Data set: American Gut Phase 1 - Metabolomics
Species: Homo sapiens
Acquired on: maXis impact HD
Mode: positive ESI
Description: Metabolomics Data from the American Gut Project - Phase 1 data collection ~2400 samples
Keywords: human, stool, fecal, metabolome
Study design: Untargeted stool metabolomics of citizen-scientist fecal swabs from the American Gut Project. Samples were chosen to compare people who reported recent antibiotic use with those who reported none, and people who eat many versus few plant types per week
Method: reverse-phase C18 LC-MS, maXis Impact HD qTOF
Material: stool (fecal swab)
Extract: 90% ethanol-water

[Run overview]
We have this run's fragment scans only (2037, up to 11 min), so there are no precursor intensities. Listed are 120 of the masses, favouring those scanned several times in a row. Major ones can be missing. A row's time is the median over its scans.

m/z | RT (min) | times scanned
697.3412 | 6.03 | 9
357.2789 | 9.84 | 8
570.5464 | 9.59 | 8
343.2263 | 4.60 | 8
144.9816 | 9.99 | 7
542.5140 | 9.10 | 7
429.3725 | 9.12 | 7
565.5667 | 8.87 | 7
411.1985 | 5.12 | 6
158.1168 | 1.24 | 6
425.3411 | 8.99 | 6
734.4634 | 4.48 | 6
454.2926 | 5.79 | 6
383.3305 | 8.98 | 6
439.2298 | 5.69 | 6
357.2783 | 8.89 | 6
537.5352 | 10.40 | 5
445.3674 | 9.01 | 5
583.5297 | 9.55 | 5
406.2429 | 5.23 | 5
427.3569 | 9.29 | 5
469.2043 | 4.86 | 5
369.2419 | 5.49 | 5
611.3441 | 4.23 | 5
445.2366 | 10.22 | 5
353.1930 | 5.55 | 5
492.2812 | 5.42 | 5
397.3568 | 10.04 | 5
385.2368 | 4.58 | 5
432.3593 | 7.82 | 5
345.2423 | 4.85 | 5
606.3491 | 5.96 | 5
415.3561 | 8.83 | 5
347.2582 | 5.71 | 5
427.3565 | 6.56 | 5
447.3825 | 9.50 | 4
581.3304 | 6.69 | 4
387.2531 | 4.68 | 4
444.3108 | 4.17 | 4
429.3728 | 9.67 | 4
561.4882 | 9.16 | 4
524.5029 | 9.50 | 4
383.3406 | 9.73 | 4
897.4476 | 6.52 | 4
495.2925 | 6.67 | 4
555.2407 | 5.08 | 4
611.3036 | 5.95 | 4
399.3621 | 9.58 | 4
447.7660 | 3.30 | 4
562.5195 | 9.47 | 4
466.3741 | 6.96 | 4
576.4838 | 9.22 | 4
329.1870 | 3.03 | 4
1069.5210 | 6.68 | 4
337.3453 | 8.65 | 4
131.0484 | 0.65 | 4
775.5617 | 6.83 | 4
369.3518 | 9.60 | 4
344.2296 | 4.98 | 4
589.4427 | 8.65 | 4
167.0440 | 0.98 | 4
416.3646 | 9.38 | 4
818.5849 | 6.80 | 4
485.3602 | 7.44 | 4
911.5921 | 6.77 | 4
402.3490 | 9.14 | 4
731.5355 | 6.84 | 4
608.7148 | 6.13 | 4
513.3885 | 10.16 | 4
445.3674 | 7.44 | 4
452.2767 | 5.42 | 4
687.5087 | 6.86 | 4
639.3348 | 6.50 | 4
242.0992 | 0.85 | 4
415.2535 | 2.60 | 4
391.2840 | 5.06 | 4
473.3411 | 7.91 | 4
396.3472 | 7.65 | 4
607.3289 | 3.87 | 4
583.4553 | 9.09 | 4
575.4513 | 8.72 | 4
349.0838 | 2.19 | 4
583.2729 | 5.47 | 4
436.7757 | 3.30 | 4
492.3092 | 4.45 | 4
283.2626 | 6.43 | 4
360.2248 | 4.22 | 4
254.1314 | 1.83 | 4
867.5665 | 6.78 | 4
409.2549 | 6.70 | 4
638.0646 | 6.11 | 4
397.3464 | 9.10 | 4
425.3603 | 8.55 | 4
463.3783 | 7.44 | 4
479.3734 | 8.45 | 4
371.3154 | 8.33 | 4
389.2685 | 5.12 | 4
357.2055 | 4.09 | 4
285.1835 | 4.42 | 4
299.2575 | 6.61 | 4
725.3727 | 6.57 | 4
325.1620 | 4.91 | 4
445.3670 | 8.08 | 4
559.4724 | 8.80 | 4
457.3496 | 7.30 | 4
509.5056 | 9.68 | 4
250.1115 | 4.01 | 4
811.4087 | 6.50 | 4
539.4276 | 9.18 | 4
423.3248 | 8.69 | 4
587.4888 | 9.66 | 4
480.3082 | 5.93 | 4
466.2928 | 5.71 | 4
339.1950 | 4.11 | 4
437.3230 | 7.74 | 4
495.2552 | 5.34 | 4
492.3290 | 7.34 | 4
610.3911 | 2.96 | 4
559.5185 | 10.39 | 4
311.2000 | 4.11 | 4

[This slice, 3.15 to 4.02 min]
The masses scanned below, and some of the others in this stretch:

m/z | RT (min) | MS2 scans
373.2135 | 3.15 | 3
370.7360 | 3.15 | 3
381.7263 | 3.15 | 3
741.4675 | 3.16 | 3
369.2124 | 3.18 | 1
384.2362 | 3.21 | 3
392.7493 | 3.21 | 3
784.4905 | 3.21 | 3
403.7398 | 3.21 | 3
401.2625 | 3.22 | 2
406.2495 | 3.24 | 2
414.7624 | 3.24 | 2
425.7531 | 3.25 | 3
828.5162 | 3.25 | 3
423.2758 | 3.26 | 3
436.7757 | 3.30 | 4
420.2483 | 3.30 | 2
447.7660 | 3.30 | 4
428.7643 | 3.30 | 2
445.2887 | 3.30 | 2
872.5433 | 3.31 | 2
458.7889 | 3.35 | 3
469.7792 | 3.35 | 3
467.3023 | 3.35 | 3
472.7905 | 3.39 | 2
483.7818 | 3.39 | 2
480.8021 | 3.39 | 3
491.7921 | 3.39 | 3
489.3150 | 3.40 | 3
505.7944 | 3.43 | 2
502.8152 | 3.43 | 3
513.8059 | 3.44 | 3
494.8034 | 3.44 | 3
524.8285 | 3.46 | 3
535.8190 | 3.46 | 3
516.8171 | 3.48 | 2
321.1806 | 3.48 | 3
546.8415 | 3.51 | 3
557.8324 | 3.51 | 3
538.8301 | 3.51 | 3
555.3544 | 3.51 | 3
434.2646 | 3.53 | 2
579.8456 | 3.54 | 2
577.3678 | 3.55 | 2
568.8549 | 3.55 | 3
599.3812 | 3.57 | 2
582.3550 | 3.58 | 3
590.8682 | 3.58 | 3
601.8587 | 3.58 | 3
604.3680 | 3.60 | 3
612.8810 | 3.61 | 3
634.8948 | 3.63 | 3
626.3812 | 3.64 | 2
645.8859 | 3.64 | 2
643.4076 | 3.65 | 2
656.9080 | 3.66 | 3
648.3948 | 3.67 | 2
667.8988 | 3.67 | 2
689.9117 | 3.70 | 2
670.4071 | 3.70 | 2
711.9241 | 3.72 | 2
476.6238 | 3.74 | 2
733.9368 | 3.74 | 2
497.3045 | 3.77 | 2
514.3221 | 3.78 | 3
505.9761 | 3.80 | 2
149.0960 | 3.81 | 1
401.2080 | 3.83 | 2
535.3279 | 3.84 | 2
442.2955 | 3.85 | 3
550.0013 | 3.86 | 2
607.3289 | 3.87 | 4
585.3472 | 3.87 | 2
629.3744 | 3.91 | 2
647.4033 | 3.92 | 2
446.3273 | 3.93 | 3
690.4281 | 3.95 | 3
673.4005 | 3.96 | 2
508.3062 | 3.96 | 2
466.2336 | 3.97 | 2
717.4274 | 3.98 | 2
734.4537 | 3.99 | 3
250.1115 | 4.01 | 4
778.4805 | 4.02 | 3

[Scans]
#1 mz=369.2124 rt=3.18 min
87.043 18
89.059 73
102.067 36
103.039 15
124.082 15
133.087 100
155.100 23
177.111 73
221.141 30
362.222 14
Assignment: Likely magnesium adduct ion: MgC15H36NO5Cl+.

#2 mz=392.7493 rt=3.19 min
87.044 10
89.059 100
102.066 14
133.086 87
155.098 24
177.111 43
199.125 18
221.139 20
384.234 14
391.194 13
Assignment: Low-mass fragments fit 89.059 C4H9O2+, 87.044 C4H7O2+.

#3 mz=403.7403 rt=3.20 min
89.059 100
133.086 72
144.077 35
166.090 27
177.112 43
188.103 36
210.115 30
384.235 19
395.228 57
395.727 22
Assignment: Low-mass fragments fit 133.086 C6H13O3+, 89.059 C4H9O2+.

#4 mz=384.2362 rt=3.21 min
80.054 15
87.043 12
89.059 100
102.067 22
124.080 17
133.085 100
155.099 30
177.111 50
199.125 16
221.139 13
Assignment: Low-mass fragments fit 89.059 C4H9O2+, 87.043 C4H7O2+. Ranked ion formulas (unconfirmed): C20H34NO6+, score 0.18.

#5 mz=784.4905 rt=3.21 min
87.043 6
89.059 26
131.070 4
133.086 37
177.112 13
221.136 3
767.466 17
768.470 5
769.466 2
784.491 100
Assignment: [M+NH4]+ of C34H70O18, probably HO-PEG17-OH, OCCOCCOCCOCCOCCOCCOCCOCCOCCOCCOCCOCCOCCOCCOCCOCCOCCO. Class: Organooxygen compounds.
Peak formulas, by exact mass: 87.043 C4H7O2+; 89.059 C4H9O2+ from *CCOCCO; 131.070 C6H11O3+; 133.086 C6H13O3+ from *CCOCCOCCO; 177.112 C8H17O4+ from *CCOCCOCCOCCO; 784.491 C34H74NO18+ precursor
Ranked candidates for C34H70O18 [M+NH4]+: HO-PEG17-OH, OCCOCCOCCOCCOCCOCCOCCOCCOCCOCCOCCOCCOCCOCCOCCOCCOCCO (0.80); none of these (0.20)

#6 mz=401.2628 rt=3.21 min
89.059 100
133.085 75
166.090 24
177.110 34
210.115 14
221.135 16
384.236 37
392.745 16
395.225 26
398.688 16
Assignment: Tentative composition C20H37N2O6+. This scan alone may not settle the call.
Peak formulas, by exact mass: 89.059 C4H9O2+; 133.085 C6H13O3+; 177.110 C8H17O4+; 210.115 C14H14N2+•; 384.236 C20H34NO6+ (loss of NH3)

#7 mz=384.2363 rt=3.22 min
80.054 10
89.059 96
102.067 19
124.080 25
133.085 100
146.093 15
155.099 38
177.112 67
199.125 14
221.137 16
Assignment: Low-mass fragments fit 89.059 C4H9O2+. Ranked ion formulas (unconfirmed): C20H34NO6+, score 0.11.

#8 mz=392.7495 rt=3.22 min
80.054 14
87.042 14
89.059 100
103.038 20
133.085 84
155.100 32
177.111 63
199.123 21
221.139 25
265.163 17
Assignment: Low-mass fragments fit 103.038 C4H7O3+, 89.059 C4H9O2+.

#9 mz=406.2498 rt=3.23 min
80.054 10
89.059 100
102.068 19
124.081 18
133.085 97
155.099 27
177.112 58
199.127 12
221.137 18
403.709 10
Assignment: Low-mass fragments fit 89.059 C4H9O2+.

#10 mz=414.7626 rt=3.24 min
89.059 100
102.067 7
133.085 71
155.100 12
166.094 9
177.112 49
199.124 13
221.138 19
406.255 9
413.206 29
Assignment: Low-mass fragments fit 89.059 C4H9O2+.

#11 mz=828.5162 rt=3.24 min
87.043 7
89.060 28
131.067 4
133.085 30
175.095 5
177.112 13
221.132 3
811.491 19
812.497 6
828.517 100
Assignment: [M+NH4]+ of C36H74O19; best candidate, uncertain: OCCOCCOCCOCCOCCOCCOCCOCCOCCOCCOCCOCCOCCOCCOCCOCCOCCOCCO. Class: Organooxygen compounds.
Peak formulas, by exact mass: 87.043 C4H7O2+; 89.060 C4H9O2+; 133.085 C6H13O3+; 175.095 C8H15O4+; 177.112 C8H17O4+; 221.132 C17H17+; 811.491 C36H75O19+ (loss of NH3); 828.517 C36H78NO19+ precursor
Ranked candidates for C36H74O19 [M+NH4]+: OCCOCCOCCOCCOCCOCCOCCOCCOCCOCCOCCOCCOCCOCCOCCOCCOCCOCCO (0.62); none of these (0.38)

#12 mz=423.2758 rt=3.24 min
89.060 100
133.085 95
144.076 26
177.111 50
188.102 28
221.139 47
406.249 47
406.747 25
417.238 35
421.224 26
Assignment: Mass differences fit NH3 to 406.249. Low-mass fragments fit 89.060 C4H9O2+.

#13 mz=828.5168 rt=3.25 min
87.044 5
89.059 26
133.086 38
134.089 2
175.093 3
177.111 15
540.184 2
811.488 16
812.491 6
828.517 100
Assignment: [M+NH4]+ of C36H74O19; best candidate, uncertain: OCCOCCOCCOCCOCCOCCOCCOCCOCCOCCOCCOCCOCCOCCOCCOCCOCCOCCO.
Peak formulas, by exact mass: 87.044 C4H7O2+; 89.059 C4H9O2+; 133.086 C6H13O3+; 177.111 C8H17O4+; 811.488 C36H75O19+ (loss of NH3); 828.517 C36H78NO19+ precursor
Ranked candidates for C36H74O19 [M+NH4]+: OCCOCCOCCOCCOCCOCCOCCOCCOCCOCCOCCOCCOCCOCCOCCOCCOCCOCCO (0.65); none of these (0.35)

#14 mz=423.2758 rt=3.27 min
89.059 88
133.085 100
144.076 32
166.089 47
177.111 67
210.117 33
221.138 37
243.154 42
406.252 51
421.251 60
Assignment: Low-mass fragments fit 144.076 C5H10N3O2+, 89.059 C4H9O2+. Ranked ion formulas (unconfirmed): C17H39N6O4S+, score 0.08.

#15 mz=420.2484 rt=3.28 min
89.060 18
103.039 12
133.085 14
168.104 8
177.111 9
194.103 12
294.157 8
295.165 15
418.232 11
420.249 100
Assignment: Tentative composition C22H34N3O5+. This scan alone may not settle the call.
Peak formulas, by exact mass: 103.039 C4H7O3+; 194.103 C10H14N2O2+•; 294.157 C15H22N2O4+•; 295.165 C15H23N2O4+ (loss of C7H11NO); 420.249 C22H34N3O5+ precursor

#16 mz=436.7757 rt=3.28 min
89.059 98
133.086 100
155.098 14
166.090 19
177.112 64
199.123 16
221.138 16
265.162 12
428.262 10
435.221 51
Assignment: Low-mass fragments fit 133.086 C6H13O3+, 89.059 C4H9O2+.

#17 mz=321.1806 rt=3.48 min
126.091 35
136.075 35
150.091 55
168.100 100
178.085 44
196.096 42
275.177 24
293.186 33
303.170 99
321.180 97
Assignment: Ion formula C17H25N2O4+; adduct and structure open.
Peak formulas, by exact mass: 126.091 C7H12NO+ (loss of C10H13NO3); 136.075 C8H10NO+ (loss of C9H15NO3); 150.091 C9H12NO+ (loss of C8H13NO3); 168.100 C9H14NO2+ (loss of C8H11NO2); 178.085 C10H12NO2+ (loss of C7H13NO2); 196.096 C10H14NO3+ (loss of C7H11NO); 293.186 C16H25N2O3+ (loss of CO); 303.170 C17H23N2O3+ (loss of H2O); 321.180 C17H25N2O4+ precursor

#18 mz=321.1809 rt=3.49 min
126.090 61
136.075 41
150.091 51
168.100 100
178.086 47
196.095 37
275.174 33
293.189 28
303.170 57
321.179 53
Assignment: Ion formula C17H25N2O4+; adduct and structure open.
Peak formulas, by exact mass: 126.090 C7H12NO+ (loss of C10H13NO3); 136.075 C8H10NO+ (loss of C9H15NO3); 150.091 C9H12NO+ (loss of C8H13NO3); 168.100 C9H14NO2+ (loss of C8H11NO2); 178.086 C10H12NO2+ (loss of C7H13NO2); 196.095 C10H14NO3+ (loss of C7H11NO); 275.174 C16H23N2O2+ (loss of CH2O2); 303.170 C17H23N2O3+ (loss of H2O); 321.179 C17H25N2O4+ precursor

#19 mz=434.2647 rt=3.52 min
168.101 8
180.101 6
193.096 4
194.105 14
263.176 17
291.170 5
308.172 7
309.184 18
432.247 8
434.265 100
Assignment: Ion formula C23H36N3O5+; adduct and structure open.
Peak formulas, by exact mass: 168.101 C9H14NO2+; 180.101 C10H14NO2+; 193.096 C10H13N2O2+; 194.105 C10H14N2O2+•; 263.176 C15H23N2O2+ (loss of C8H13NO3); 291.170 C16H23N2O3+ (loss of C7H13NO2); 308.172 C16H24N2O4+•; 309.184 C21H25O2+; 434.265 C23H36N3O5+ precursor

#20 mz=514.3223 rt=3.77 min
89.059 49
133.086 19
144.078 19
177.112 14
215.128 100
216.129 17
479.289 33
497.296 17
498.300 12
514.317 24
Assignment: Ion C23H48NO11+, likely [M+NH4]+ of C23H44O11; structure open.
Peak formulas, by exact mass: 89.059 C4H9O2+; 133.086 C6H13O3+; 177.112 C8H17O4+; 215.128 C11H19O4+; 497.296 C23H45O11+ (loss of NH3); 514.317 C23H48NO11+ precursor
Ranked candidates for C23H44O11 [M+NH4]+: O=C(O)CCCCCCCC(=O)OCCOCCOCCOCCOCCOCCOCCO (in silico) (0.20); none of these (0.80)

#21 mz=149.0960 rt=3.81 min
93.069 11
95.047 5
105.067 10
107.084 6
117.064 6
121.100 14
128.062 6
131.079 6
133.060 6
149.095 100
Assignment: Ion C10H13O+, likely [M+H]+ of C10H12O; structure open.

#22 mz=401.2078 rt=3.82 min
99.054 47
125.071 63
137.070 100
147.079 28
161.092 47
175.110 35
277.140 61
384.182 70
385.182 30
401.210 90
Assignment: Low-mass fragments fit 125.071 C6H9N2O+, 99.054 C4H7N2O+.

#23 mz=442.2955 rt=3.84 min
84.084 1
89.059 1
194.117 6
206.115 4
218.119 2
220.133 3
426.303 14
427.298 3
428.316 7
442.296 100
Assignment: Tentative composition C27H40NO4+. This scan alone may not settle the call.

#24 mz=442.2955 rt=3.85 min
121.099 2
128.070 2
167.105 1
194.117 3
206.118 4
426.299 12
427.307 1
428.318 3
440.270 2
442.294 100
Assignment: Tentative composition C27H40NO4+.

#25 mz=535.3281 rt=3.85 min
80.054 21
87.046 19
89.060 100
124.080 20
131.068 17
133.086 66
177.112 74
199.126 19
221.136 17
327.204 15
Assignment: Tentative composition C30H47O8+. This scan alone may not settle the call.

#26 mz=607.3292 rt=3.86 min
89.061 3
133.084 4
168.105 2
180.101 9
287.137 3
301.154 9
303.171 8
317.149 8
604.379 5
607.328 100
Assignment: Tentative composition C29H51O13+. This scan alone may not settle the call.

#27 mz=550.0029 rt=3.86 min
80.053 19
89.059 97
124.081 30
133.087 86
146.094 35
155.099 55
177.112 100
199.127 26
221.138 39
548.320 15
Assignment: Low-mass fragments fit 89.059 C4H9O2+.

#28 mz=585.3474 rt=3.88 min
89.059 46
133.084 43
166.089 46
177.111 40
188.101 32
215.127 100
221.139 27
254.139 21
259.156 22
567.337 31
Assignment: Tentative composition C27H53O13+. This scan alone may not settle the call.

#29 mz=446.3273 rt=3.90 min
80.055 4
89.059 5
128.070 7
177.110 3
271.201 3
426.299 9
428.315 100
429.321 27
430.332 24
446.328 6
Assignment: Ion formula C27H44NO4+; adduct and structure open. Class: Steroids and steroid derivatives.
Peak formulas, by exact mass: 128.070 C6H10NO2+; 428.315 C27H42NO3+ (loss of H2O); 446.328 C27H44NO4+ precursor

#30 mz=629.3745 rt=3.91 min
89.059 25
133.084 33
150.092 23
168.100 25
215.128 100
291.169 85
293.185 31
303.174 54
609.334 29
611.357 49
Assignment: Tentative composition C29H57O14+. This scan alone may not settle the call. Much of the strong signal is not assigned to this ion.

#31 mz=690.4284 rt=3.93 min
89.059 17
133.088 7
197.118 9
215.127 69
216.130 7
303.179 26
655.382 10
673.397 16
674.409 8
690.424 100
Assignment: Ion C31H64NO15+, likely [M+NH4]+ of C31H60O15; structure open.
Peak formulas, by exact mass: 89.059 C4H9O2+; 197.118 C14H15N+•; 215.127 C11H19O4+; 303.179 C15H27O6+; 673.397 C31H61O15+ (loss of NH3); 690.424 C31H64NO15+ precursor
Ranked candidates for C31H60O15 [M+NH4]+: O=C(O)CCCCCCCC(=O)OCCOCCOCCOCCOCCOCCOCCOCCOCCOCCOCCO (in silico) (0.19); none of these (0.81)

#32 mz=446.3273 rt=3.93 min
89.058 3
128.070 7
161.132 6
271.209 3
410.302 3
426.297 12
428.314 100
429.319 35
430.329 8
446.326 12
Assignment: Ion formula C27H44NO4+; adduct and structure open. Class: Steroids and steroid derivatives.
Peak formulas, by exact mass: 128.070 C6H10NO2+; 161.132 C12H17+; 428.314 C27H42NO3+ (loss of H2O); 446.326 C27H44NO4+ precursor

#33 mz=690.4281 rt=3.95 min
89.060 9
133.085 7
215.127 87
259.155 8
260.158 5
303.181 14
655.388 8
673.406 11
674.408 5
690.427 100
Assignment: Ion C31H64NO15+, likely [M+NH4]+ of C31H60O15; structure open.
Peak formulas, by exact mass: 89.060 C4H9O2+; 133.085 C6H13O3+; 215.127 C11H19O4+; 303.181 C18H25NO3+•; 655.388 C31H59O14+ (loss of H2O + NH3); 690.427 C31H64NO15+ precursor
Ranked candidates for C31H60O15 [M+NH4]+: O=C(O)CCCCCCCC(=O)OCCOCCOCCOCCOCCOCCOCCOCCOCCOCCOCCO (in silico) (0.19); none of these (0.81)

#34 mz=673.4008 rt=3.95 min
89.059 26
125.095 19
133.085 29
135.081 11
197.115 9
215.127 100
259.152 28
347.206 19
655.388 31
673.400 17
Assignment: Comes out with scan 31, and the two masses fit one molecule, C31H60O15, as [M+NH4]+ there and [M+H]+ here. The ion is then C31H61O15+.
Peak formulas, by exact mass: 89.059 C4H9O2+; 125.095 C8H13O+; 133.085 C6H13O3+; 135.081 C9H11O+; 215.127 C11H19O4+; 259.152 C13H23O5+; 347.206 C17H31O7+; 655.388 C31H59O14+ (loss of H2O); 673.400 C31H61O15+ precursor

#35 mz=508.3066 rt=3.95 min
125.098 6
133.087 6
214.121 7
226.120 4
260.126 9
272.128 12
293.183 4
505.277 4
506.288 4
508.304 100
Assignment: No confident match or formula.

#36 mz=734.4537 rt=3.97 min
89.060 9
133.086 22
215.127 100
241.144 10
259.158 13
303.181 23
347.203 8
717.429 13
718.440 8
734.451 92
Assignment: Tentative composition C33H68NO16+.
Peak formulas, by exact mass: 89.060 C4H9O2+; 133.086 C6H13O3+; 215.127 C11H19O4+; 303.181 C18H25NO3+•; 347.203 C17H31O7+; 734.451 C33H68NO16+ precursor

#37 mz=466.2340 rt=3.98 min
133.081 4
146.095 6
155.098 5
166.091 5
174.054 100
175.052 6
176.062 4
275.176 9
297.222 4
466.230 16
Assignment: Ion C26H32N3O5+, likely [M+H]+ of C26H31N3O5; structure open.
Peak formulas, by exact mass: 174.054 C10H8NO2+; 275.176 C16H23N2O2+ (loss of C10H9NO3); 466.230 C26H32N3O5+ precursor

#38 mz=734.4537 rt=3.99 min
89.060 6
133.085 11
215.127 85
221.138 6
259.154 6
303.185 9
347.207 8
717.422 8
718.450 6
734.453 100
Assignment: Ion C33H68NO16+, likely [M+NH4]+ of C33H64O16; structure open.
Peak formulas, by exact mass: 89.060 C4H9O2+; 133.085 C6H13O3+; 215.127 C11H19O4+; 221.138 C10H21O5+; 259.154 C13H23O5+; 717.422 C33H65O16+ (loss of NH3); 734.453 C33H68NO16+ precursor
Ranked candidates for C33H64O16 [M+NH4]+: O=C(O)CCCCCCCC(=O)OCCOCCOCCOCCOCCOCCOCCOCCOCCOCCOCCOCCO (in silico) (0.19); none of these (0.81)

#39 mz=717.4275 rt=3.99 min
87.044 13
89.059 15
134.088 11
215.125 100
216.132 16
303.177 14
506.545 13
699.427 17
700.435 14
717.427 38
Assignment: Comes out with scan 38, and together they fit one molecule, C33H64O16, as [M+NH4]+ there and [M+H]+ here. The ion is then C33H65O16+.

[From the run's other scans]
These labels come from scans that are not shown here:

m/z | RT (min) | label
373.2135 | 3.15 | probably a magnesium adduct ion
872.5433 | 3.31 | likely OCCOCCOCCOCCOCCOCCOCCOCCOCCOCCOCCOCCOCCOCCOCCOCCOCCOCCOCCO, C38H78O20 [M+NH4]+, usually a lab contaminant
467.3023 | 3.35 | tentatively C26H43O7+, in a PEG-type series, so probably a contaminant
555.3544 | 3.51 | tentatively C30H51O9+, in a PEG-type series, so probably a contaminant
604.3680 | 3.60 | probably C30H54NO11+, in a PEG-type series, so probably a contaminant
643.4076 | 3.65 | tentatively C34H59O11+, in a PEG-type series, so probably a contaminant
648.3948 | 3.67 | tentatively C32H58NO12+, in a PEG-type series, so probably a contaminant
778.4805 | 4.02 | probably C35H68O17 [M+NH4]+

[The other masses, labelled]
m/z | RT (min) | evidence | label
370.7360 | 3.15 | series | likely a PEG-type polymer or detergent, one of a series with steps of C2H4O
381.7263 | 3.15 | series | likely a PEG-type polymer or detergent, one of a series with steps of C2H4O
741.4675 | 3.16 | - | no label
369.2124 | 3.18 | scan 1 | probably a magnesium adduct ion
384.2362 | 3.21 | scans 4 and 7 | no label
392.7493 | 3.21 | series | likely a PEG-type polymer or detergent, one of a series with steps of C2H4O
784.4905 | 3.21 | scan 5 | likely HO-PEG17-OH, C34H70O18 [M+NH4]+, usually a lab contaminant
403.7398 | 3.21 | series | likely a PEG-type polymer or detergent, one of a series with steps of C2H4O
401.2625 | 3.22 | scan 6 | tentatively C20H37N2O6+
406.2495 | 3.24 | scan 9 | no label
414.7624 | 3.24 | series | likely a PEG-type polymer or detergent, one of a series with steps of C2H4O
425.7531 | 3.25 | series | likely a PEG-type polymer or detergent, one of a series with steps of C2H4O
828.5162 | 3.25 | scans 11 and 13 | tentatively OCCOCCOCCOCCOCCOCCOCCOCCOCCOCCOCCOCCOCCOCCOCCOCCOCCOCCO, C36H74O19 [M+NH4]+, usually a lab contaminant
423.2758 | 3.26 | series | likely a PEG-type polymer or detergent, one of a series with steps of C2H4O
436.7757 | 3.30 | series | likely a PEG-type polymer or detergent, one of a series with steps of C2H4O
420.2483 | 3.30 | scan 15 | tentatively C22H34N3O5+
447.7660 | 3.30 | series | likely a PEG-type polymer or detergent, one of a series with steps of C2H4O
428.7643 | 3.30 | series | likely a PEG-type polymer or detergent, one of a series with steps of C2H4O
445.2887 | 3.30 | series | likely a PEG-type polymer or detergent, one of a series with steps of C2H4O
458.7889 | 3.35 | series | likely a PEG-type polymer or detergent, one of a series with steps of C2H4O
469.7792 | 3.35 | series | likely a PEG-type polymer or detergent, one of a series with steps of C2H4O
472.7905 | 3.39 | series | likely a PEG-type polymer or detergent, one of a series with steps of C2H4O
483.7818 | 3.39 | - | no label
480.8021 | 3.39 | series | likely a PEG-type polymer or detergent, one of a series with steps of C2H4O
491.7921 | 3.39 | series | likely a PEG-type polymer or detergent, one of a series with steps of C2H4O
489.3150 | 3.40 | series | likely a PEG-type polymer or detergent, one of a series with steps of C2H4O
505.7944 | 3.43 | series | likely a PEG-type polymer or detergent, one of a series with steps of C2H4O
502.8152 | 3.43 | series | likely a PEG-type polymer or detergent, one of a series with steps of C2H4O
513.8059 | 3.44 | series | likely a PEG-type polymer or detergent, one of a series with steps of C2H4O
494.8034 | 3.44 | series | likely a PEG-type polymer or detergent, one of a series with steps of C2H4O
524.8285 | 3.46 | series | likely a PEG-type polymer or detergent, one of a series with steps of C2H4O
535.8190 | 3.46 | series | likely a PEG-type polymer or detergent, one of a series with steps of C2H4O
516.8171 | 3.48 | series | likely a PEG-type polymer or detergent, one of a series with steps of C2H4O
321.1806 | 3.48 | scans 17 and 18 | C17H25N2O4+
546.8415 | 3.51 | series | likely a PEG-type polymer or detergent, one of a series with steps of C2H4O
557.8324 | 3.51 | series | likely a PEG-type polymer or detergent, one of a series with steps of C2H4O
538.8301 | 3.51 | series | likely a PEG-type polymer or detergent, one of a series with steps of C2H4O
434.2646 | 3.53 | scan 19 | C23H36N3O5+
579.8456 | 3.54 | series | likely a PEG-type polymer or detergent, one of a series with steps of C2H4O
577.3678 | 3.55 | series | likely a PEG-type polymer or detergent, one of a series with steps of C2H4O
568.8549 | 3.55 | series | likely a PEG-type polymer or detergent, one of a series with steps of C2H4O
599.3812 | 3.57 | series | likely a PEG-type polymer or detergent, one of a series with steps of C2H4O
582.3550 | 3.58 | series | likely a PEG-type polymer or detergent, one of a series with steps of C2H4O
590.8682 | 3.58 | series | likely a PEG-type polymer or detergent, one of a series with steps of C2H4O
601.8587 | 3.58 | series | likely a PEG-type polymer or detergent, one of a series with steps of C2H4O
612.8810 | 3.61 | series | likely a PEG-type polymer or detergent, one of a series with steps of C2H4O
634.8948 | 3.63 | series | likely a PEG-type polymer or detergent, one of a series with steps of C2H4O
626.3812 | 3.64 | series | likely a PEG-type polymer or detergent, one of a series with steps of C2H4O
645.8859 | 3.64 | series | likely a PEG-type polymer or detergent, one of a series with steps of C2H4O
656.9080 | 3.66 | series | likely a PEG-type polymer or detergent, one of a series with steps of C2H4O
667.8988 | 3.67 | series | likely a PEG-type polymer or detergent, one of a series with steps of C2H4O
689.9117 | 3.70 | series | likely a PEG-type polymer or detergent, one of a series with steps of C2H4O
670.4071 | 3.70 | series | likely a PEG-type polymer or detergent, one of a series with steps of C2H4O
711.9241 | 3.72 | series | likely a PEG-type polymer or detergent, one of a series with steps of C2H4O
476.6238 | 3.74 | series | likely a PEG-type polymer or detergent, one of a series with steps of C2H4O
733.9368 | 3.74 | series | likely a PEG-type polymer or detergent, one of a series with steps of C2H4O
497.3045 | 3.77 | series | likely a PEG-type polymer or detergent, one of a series with steps of C2H4O
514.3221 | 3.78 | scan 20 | probably C23H44O11 [M+NH4]+
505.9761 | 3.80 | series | likely a PEG-type polymer or detergent, one of a series with steps of C2H4O
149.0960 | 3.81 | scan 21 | probably C10H12O [M+H]+
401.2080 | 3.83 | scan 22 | no label
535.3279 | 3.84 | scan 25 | tentatively C30H47O8+, in a PEG-type series, so probably a contaminant
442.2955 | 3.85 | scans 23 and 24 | tentatively C27H40NO4+
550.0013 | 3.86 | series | likely a PEG-type polymer or detergent, one of a series with steps of C2H4O
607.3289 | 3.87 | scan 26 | tentatively C29H51O13+
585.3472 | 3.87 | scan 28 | tentatively C27H53O13+, in a PEG-type series, so probably a contaminant
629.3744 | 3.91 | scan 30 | tentatively C29H57O14+ (the spectrum may be mixed), in a PEG-type series, so probably a contaminant
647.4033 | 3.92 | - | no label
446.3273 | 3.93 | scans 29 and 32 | C27H44NO4+
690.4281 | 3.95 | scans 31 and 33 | probably C31H60O15 [M+NH4]+
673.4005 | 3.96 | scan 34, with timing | probably [M+H]+ of the molecule that gives 690.4281 (C31H60O15)
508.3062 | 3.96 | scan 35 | no label
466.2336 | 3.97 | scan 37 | probably C26H31N3O5 [M+H]+
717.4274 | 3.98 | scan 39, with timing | probably [M+H]+ of the molecule that gives 734.4537 (C33H64O16)
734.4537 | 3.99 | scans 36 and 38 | probably C33H64O16 [M+NH4]+
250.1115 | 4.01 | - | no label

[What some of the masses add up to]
- At 3.95 min, 2 masses probably come from one molecule, C31H60O15: 690.4281 [M+NH4]+ and 673.4005 [M+H]+.
- At 3.99 min, 2 masses probably come from one molecule, C33H64O16: 734.4537 [M+NH4]+ and 717.4274 [M+H]+.